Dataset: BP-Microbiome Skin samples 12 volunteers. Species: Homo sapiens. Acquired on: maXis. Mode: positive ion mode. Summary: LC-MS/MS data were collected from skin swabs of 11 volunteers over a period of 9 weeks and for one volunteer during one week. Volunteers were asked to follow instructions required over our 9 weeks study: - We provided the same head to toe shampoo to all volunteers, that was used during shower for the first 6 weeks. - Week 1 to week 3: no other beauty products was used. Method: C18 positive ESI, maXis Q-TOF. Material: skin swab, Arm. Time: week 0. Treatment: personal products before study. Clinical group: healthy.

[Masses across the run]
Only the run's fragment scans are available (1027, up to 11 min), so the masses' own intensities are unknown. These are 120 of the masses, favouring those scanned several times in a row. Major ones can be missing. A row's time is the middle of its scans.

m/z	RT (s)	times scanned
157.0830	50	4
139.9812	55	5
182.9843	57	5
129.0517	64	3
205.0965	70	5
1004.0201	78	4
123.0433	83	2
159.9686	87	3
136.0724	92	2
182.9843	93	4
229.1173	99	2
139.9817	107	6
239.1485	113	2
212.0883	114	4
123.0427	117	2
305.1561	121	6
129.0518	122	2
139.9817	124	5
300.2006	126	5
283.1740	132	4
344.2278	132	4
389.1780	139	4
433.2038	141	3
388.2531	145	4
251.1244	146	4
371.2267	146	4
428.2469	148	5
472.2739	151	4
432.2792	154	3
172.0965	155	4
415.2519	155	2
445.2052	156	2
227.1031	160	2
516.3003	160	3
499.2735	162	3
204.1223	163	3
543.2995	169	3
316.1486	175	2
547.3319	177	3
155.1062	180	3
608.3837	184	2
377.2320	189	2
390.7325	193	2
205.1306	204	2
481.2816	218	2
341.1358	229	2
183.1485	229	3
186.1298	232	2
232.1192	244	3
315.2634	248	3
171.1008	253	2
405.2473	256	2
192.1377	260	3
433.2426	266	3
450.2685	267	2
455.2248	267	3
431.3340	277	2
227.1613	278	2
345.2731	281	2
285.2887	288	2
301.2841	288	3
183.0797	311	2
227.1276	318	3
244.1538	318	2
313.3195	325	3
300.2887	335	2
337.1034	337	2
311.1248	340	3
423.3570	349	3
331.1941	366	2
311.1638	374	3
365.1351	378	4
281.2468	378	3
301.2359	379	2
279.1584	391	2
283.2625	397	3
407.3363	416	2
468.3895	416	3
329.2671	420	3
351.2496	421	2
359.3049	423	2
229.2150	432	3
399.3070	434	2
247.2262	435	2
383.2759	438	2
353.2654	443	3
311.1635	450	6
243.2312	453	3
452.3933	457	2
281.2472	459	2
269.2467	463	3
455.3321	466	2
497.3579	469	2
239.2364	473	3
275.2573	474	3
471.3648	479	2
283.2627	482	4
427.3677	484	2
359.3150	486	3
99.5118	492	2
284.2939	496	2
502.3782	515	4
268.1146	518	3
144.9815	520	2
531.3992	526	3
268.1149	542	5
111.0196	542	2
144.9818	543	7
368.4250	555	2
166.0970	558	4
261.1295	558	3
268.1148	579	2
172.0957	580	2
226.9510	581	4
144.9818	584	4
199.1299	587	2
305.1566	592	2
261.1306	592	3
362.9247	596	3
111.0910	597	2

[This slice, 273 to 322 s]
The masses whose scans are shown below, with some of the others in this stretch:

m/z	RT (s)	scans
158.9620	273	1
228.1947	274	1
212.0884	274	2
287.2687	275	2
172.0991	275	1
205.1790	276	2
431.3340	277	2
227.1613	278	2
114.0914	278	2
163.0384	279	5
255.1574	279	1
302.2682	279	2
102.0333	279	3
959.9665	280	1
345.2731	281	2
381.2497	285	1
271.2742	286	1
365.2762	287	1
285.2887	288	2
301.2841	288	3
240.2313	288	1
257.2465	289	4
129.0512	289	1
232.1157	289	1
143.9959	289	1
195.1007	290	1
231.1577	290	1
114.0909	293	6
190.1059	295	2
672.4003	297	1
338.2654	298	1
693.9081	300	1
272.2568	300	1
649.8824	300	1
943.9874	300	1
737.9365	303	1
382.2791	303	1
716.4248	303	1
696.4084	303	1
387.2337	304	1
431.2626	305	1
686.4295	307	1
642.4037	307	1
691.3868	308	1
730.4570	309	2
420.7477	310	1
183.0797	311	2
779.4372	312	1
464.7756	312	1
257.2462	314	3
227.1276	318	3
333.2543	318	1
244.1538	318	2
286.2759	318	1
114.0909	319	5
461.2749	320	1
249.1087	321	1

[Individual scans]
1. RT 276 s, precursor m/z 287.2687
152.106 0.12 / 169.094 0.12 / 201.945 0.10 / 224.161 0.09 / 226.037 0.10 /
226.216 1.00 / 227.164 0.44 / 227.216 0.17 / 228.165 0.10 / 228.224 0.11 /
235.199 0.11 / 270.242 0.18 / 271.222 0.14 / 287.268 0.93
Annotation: Ion formula probably C16H35N2O2+.
Annotated peaks: 152.106 C9H14NO+; 226.216 C14H28NO+ (loss of C2H7NO); 270.242 C16H32NO2+ (loss of NH3); 287.268 C16H35N2O2+ precursor

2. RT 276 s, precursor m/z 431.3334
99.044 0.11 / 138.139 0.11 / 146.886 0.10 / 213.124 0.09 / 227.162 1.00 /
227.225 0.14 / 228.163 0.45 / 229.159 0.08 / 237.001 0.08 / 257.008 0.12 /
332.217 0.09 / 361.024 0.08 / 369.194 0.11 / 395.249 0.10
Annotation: Ion formula probably C22H48NaO6+. Another ion of the same compound would help confirm this.
Annotated peaks: 99.044 C5H7O2+

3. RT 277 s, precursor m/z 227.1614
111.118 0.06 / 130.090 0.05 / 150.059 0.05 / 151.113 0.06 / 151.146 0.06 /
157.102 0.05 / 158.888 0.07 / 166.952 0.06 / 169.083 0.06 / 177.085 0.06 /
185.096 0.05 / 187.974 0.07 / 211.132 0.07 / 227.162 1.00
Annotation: Ion formula probably C11H24NaO3+. Another ion of the same compound would help confirm this.

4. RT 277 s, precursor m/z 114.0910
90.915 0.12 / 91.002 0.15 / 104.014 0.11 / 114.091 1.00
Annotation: Ion formula probably C6H12NO+.

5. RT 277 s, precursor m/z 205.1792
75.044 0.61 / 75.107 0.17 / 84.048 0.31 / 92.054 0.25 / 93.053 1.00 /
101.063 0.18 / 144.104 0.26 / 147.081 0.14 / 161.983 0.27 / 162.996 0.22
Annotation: Ion formula probably C11H25O3+. Much of the strong signal is not assigned to this ion.

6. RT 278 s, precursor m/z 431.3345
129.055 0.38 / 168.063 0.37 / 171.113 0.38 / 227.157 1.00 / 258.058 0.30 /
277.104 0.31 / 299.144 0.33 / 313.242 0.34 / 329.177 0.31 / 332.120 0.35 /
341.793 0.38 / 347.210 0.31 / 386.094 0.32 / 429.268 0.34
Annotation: Ion formula probably C22H48NaO6+. Another ion of the same compound would help confirm this. Much of the strong signal is not assigned to this ion.

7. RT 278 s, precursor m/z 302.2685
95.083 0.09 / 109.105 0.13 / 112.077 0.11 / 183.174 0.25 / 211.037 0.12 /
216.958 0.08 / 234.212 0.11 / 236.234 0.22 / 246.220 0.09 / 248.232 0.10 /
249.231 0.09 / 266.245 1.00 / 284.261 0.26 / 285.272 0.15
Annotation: Ion formula probably C17H36NO3+.
Annotated peaks: 183.174 C12H23O+ (loss of C5H13NO2); 266.245 C17H32NO+ (loss of 2 H2O)

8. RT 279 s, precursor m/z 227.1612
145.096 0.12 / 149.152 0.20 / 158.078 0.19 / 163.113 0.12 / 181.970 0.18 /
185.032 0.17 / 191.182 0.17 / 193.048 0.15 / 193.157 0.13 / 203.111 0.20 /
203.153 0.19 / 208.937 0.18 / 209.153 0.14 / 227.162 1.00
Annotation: Ion formula probably C11H24NaO3+. Another ion of the same compound would help confirm this.

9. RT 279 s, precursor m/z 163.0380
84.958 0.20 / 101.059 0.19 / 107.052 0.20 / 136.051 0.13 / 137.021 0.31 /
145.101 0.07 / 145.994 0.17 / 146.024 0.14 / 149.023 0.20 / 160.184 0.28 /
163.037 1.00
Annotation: Ion formula probably C9H7O3+. A better scan would help confirm this.

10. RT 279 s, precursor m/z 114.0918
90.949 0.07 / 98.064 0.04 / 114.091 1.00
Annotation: Ion formula probably C6H12NO+. A better scan would help confirm this.

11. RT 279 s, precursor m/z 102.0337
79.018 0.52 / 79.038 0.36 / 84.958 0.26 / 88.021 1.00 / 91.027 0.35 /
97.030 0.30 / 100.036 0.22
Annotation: No confident formula. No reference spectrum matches.

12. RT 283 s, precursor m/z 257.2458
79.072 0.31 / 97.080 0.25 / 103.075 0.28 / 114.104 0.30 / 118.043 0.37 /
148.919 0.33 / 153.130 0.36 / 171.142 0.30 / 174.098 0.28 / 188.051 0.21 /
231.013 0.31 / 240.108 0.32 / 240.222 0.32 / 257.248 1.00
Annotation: Ion formula probably C16H33O2+. A better scan would help confirm this. Much of the strong signal is not assigned to this ion.

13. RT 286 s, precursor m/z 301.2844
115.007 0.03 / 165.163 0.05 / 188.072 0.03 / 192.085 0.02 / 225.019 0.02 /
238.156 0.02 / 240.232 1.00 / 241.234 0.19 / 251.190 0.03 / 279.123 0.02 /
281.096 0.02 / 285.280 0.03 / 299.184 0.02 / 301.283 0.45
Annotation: Ion C17H37N2O2+, likely [M+H]+ of C17H36N2O2; structure open. A better scan would help confirm this.
Annotated peaks: 165.163 C12H21+; 240.232 C15H30NO+ (loss of C2H7NO); 301.283 C17H37N2O2+ precursor
Candidates for C17H36N2O2 [M+H]+, with the chance of each: lauramidopropyl dimethylamine oxide, CCCCCCCCCCCC(=O)NCCC[N+](C)(C)[O-], p=27%; N-[3-(2-hydroxyethylamino)propyl]dodecanamide, CCCCCCCCCCCC(=O)NCCCNCCO, p=9%; N-[3-(1-hydroxyethylamino)propyl]dodecanamide, CCCCCCCCCCCC(=O)NCCCNC(C)O, p=4%; N-[3-(2-aminoethoxy)propyl]dodecanamide, CCCCCCCCCCCC(=O)NCCCOCCN, p=4%; N-[2-(2-hydroxyethylamino)ethyl]tridecanamide, CCCCCCCCCCCCC(=O)NCCNCCO, p=4%; other, p=52%

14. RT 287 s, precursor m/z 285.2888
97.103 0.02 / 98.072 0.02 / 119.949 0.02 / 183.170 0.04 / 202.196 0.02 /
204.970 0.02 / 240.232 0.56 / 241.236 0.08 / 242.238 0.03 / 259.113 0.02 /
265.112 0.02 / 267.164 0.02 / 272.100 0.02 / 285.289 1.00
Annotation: Ion C17H37N2O+, likely [M+H]+ of C17H36N2O; structure open. A better scan would help confirm this.
Annotated peaks: 240.232 C15H30NO+ (loss of C2H7N); 285.289 C17H37N2O+ precursor
Candidates for C17H36N2O [M+H]+, with the chance of each: N-[2-(dimethylamino)ethyl]tridecanamide, CCCCCCCCCCCCC(=O)NCCN(C)C, p=11%; N-[3-(Dimethylamino)propyl]dodecanamide, CCCCCCCCCCCC(=O)NCCCN(C)C, p=7%; N-[3-(ethylamino)propyl]dodecanamide, CCCCCCCCCCCC(=O)NCCCNCC, p=6%; N-[2-(ethylamino)ethyl]tridecanamide, CCCCCCCCCCCCC(=O)NCCNCC, p=3%; other, p=73%

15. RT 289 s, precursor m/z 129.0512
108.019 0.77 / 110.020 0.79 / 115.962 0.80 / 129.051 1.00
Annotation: Ion formula probably C4H10NaO3+. Possibly formed in the source.

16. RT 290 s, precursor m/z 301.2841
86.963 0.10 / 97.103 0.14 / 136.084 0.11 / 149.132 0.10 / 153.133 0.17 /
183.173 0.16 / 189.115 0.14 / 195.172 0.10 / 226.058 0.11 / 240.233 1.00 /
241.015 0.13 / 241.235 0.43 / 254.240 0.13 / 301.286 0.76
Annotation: Ion formula probably C17H37N2O2+.

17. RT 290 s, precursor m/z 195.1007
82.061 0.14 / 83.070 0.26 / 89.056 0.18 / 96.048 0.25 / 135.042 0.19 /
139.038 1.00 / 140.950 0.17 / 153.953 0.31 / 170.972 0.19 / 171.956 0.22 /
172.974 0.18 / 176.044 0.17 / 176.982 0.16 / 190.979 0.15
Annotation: The ion is C11H15O3+. A better scan would help confirm this. Much of the strong signal is not assigned to this ion.

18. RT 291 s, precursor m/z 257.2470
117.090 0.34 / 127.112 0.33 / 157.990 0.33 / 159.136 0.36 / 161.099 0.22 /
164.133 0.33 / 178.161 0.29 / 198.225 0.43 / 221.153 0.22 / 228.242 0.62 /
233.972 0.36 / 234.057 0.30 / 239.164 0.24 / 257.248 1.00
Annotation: Ion formula probably C16H33O2+. A better scan would help confirm this. Much of the strong signal is not assigned to this ion.

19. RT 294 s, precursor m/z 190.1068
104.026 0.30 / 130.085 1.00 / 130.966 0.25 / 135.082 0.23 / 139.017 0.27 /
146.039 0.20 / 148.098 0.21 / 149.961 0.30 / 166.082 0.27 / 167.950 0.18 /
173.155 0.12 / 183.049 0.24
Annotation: Ion formula probably C8H16NO4+. A better scan would help confirm this.

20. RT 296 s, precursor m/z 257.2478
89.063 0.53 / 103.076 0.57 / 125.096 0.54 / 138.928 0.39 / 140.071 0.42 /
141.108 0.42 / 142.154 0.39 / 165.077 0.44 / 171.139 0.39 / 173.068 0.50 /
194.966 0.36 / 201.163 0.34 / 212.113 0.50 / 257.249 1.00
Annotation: Ion C16H33O2+, likely [M+H]+ of C16H32O2; structure open. Much of the strong signal is not assigned to this ion.

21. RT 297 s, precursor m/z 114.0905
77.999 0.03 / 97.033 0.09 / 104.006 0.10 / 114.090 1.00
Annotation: Ion formula probably C6H12NO+. A better scan would help confirm this.

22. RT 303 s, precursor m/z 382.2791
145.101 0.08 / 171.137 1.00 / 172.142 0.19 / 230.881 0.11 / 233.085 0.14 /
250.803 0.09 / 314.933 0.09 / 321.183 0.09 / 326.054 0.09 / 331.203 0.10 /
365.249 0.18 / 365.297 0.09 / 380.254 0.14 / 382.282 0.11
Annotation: Ion C18H40NO7+, likely [M+NH4]+ of C18H36O7; structure open. A better scan would help confirm this.
Annotated peaks: 145.101 C11H13+; 171.137 C10H19O2+; 382.282 C18H40NO7+ precursor
Candidates for C18H36O7 [M+NH4]+, with the chance of each: CCCCCCCC(=O)OCCOCCOCCOCCOCCO, p=42%; other, p=58%

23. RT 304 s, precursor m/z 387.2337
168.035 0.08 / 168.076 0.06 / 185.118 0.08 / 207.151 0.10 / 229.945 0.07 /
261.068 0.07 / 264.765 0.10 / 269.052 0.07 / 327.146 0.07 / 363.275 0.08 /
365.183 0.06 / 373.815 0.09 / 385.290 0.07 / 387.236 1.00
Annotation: Comes out with scan 22, and together they fit one molecule, C18H36O7, as [M+NH4]+ there and [M+Na]+ here. The ion is then C18H36NaO7+.

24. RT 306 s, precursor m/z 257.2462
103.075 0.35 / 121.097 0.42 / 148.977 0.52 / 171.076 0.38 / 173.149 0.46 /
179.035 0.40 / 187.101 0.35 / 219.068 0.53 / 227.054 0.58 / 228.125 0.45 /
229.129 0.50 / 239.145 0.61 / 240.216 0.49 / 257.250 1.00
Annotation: Ion formula probably C16H33O2+. A better scan would help confirm this. Much of the strong signal is not assigned to this ion.

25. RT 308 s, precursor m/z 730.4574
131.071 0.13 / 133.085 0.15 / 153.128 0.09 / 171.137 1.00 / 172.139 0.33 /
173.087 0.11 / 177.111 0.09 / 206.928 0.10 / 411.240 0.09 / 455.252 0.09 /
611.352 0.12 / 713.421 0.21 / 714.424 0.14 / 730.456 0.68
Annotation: Ion C34H68NO15+, likely [M+NH4]+ of C34H64O15; structure open. A better scan would help confirm this.
Annotated peaks: 131.071 C6H11O3+; 133.085 C6H13O3+; 153.128 C10H17O+; 171.137 C10H19O2+; 177.111 C8H17O4+; 455.252 C20H39O11+; 714.424 C33H64NO15+ (loss of CH4); 730.456 C34H68NO15+ precursor
Candidates for C34H64O15 [M+NH4]+, with the chance of each: CCCCCCCC(=O)OCCOCCOCCOCCOCCOCCOCCOCCOCCOCCOC(=O)CCCCC(=O)O, p=38%; CCCCC(CC)C(=O)OCCOCCOCCOCCOCCOCCOCCOCCOCCOCCOC(=O)CCCCC(=O)O, p=6%; other, p=56%

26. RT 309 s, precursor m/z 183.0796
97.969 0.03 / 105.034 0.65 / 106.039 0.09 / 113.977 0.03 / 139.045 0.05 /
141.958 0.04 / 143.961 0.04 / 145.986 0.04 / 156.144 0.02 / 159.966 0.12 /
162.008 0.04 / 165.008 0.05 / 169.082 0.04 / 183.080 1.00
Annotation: [M+H]+ of C13H10O, probably Benzophenone, O=C(c1ccccc1)c1ccccc1. Class: Benzene and substituted derivatives. A better scan would help confirm this.
Annotated peaks: 105.034 C7H5O+ benzoyl; 183.080 C13H11O+ precursor
Candidates for C13H10O [M+H]+, with the chance of each: Benzophenone, O=C(c1ccccc1)c1ccccc1, p=87%; other, p=13%

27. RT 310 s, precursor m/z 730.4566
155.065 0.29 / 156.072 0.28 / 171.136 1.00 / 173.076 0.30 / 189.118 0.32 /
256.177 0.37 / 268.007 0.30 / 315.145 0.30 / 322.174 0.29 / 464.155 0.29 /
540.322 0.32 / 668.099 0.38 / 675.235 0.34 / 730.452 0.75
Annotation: Ion formula probably C34H68NO15+. A better scan would help confirm this. Much of the strong signal is not assigned to this ion.

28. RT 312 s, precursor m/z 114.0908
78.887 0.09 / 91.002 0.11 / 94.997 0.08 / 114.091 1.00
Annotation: Ion formula probably C6H12NO+.

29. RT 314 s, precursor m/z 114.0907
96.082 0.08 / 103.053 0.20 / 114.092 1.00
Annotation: The ion is C6H12NO+. A better scan would help confirm this.

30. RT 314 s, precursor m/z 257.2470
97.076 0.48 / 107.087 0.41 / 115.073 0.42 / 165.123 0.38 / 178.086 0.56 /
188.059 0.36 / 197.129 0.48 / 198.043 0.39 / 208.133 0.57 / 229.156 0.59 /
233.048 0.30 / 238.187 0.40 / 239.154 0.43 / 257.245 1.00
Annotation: Ion formula probably C16H33O2+. A better scan would help confirm this. Much of the strong signal is not assigned to this ion.

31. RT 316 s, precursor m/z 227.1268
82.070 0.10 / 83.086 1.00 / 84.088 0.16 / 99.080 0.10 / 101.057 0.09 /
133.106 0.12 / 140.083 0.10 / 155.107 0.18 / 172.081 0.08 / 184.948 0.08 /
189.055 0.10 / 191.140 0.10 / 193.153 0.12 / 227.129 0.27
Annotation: Ion formula probably C12H19O4+.
Annotated peaks: 83.086 C6H11+ (loss of C6H8O4); 99.080 C6H11O+ (loss of C6H8O3); 155.107 C9H15O2+ (loss of C3H4O2); 227.129 C12H19O4+ precursor
Candidates for C12H18O4 [M+H]+, with the chance of each: 1,6-Bis(acryloyloxy)hexane, C=CC(=O)OCCCCCCOC(=O)C=C, p=27%; other, p=73%

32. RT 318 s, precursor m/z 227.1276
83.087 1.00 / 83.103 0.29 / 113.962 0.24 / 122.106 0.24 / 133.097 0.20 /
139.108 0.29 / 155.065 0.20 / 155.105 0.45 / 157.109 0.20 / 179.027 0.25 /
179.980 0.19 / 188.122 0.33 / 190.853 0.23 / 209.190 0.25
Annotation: Ion formula probably C12H19O4+. A better scan would help confirm this. Much of the strong signal is not assigned to this ion.

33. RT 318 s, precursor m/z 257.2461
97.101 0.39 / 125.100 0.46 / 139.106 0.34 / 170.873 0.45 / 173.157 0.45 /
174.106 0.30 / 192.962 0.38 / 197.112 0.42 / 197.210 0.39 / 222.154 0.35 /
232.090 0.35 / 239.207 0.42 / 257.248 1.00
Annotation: Ion formula probably C16H33O2+. A better scan would help confirm this. Much of the strong signal is not assigned to this ion.

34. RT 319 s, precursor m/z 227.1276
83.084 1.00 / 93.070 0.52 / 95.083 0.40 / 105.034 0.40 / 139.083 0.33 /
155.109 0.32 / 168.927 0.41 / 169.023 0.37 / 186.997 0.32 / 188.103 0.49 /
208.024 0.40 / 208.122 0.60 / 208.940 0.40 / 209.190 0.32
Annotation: Low-mass fragments fit 93.070 C7H9+, 83.084 C6H11+. No confident formula. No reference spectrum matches.

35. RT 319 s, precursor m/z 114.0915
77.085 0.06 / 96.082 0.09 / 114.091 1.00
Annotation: Ion C6H12NO+, likely [M+H]+ of C6H11NO; structure open. A better scan would help confirm this.
Annotated peaks: 96.082 C6H10N+ (loss of H2O); 114.091 C6H12NO+ precursor

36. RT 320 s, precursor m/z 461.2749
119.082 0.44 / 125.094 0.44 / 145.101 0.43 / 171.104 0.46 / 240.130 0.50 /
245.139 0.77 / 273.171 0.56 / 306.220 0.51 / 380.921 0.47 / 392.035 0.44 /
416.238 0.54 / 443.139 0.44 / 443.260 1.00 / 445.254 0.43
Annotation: Low-mass fragments fit 145.101 C11H13+. No confident formula. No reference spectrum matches.

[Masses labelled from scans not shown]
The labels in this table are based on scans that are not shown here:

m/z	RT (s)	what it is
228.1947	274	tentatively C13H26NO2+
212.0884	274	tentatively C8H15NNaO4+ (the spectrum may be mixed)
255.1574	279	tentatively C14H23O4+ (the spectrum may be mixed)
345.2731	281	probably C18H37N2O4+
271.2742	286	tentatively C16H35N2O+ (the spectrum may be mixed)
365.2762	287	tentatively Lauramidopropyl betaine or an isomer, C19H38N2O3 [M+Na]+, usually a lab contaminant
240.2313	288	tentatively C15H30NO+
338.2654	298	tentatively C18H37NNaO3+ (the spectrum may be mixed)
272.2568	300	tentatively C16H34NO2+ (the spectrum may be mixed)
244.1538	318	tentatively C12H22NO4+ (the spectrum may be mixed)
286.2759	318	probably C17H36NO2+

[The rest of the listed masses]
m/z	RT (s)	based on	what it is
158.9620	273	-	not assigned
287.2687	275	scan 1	tentatively C16H35N2O2+
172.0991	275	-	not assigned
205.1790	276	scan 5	tentatively C11H25O3+ (the spectrum may be mixed)
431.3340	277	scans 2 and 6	tentatively C22H48NaO6+
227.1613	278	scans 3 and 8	tentatively C11H24NaO3+
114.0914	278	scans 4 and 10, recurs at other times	tentatively C6H12NO+ (perhaps background, or a peak's tail)
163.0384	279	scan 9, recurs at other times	tentatively C9H7O3+ (perhaps background, or a peak's tail)
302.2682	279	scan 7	tentatively C17H36NO3+
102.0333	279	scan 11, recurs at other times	not assigned (perhaps background, or a peak's tail)
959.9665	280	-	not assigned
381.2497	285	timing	probably [M+K]+ of the molecule that gives 365.2762 (tentatively Lauramidopropyl betaine or an isomer), usually a lab contaminant
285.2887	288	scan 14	probably C17H36N2O [M+H]+
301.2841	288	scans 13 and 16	probably C17H36N2O2 [M+H]+
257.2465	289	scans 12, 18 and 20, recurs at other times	probably C16H32O2 [M+H]+ (the spectrum may be mixed) (perhaps background, or a peak's tail)
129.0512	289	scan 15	tentatively C4H10NaO3+
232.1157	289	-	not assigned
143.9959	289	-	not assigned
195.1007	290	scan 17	probably C11H15O3+ (the spectrum may be mixed)
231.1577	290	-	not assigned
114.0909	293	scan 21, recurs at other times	tentatively C6H12NO+ (perhaps background, or a peak's tail)
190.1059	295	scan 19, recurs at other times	tentatively C8H16NO4+ (perhaps background, or a peak's tail)
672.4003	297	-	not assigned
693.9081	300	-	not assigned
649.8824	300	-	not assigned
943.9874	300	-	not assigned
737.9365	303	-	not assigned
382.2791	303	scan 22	probably C18H36O7 [M+NH4]+
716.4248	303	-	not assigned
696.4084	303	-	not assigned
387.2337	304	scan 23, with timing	probably [M+Na]+ of the molecule that gives 382.2791 (C18H36O7)
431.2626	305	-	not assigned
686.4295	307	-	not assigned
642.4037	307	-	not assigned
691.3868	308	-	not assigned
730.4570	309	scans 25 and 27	probably C34H64O15 [M+NH4]+
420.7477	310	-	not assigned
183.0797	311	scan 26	likely Benzophenone, C13H10O [M+H]+, usually a lab contaminant
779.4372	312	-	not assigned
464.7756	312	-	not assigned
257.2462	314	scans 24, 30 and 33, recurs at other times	tentatively C16H33O2+ (the spectrum may be mixed) (perhaps background, or a peak's tail)
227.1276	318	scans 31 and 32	tentatively C12H19O4+
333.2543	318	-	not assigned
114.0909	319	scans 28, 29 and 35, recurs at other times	probably C6H11NO [M+H]+ (perhaps background, or a peak's tail)
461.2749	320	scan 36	not assigned
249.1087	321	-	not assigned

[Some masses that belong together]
- At 287 s, 2 masses probably come from one molecule, tentatively Lauramidopropyl betaine or an isomer (C19H38N2O3), usually a lab contaminant: 365.2762 [M+Na]+ and 381.2497 [M+K]+.
- At 303 s, 2 masses probably come from one molecule, C18H36O7: 382.2791 [M+NH4]+ and 387.2337 [M+Na]+.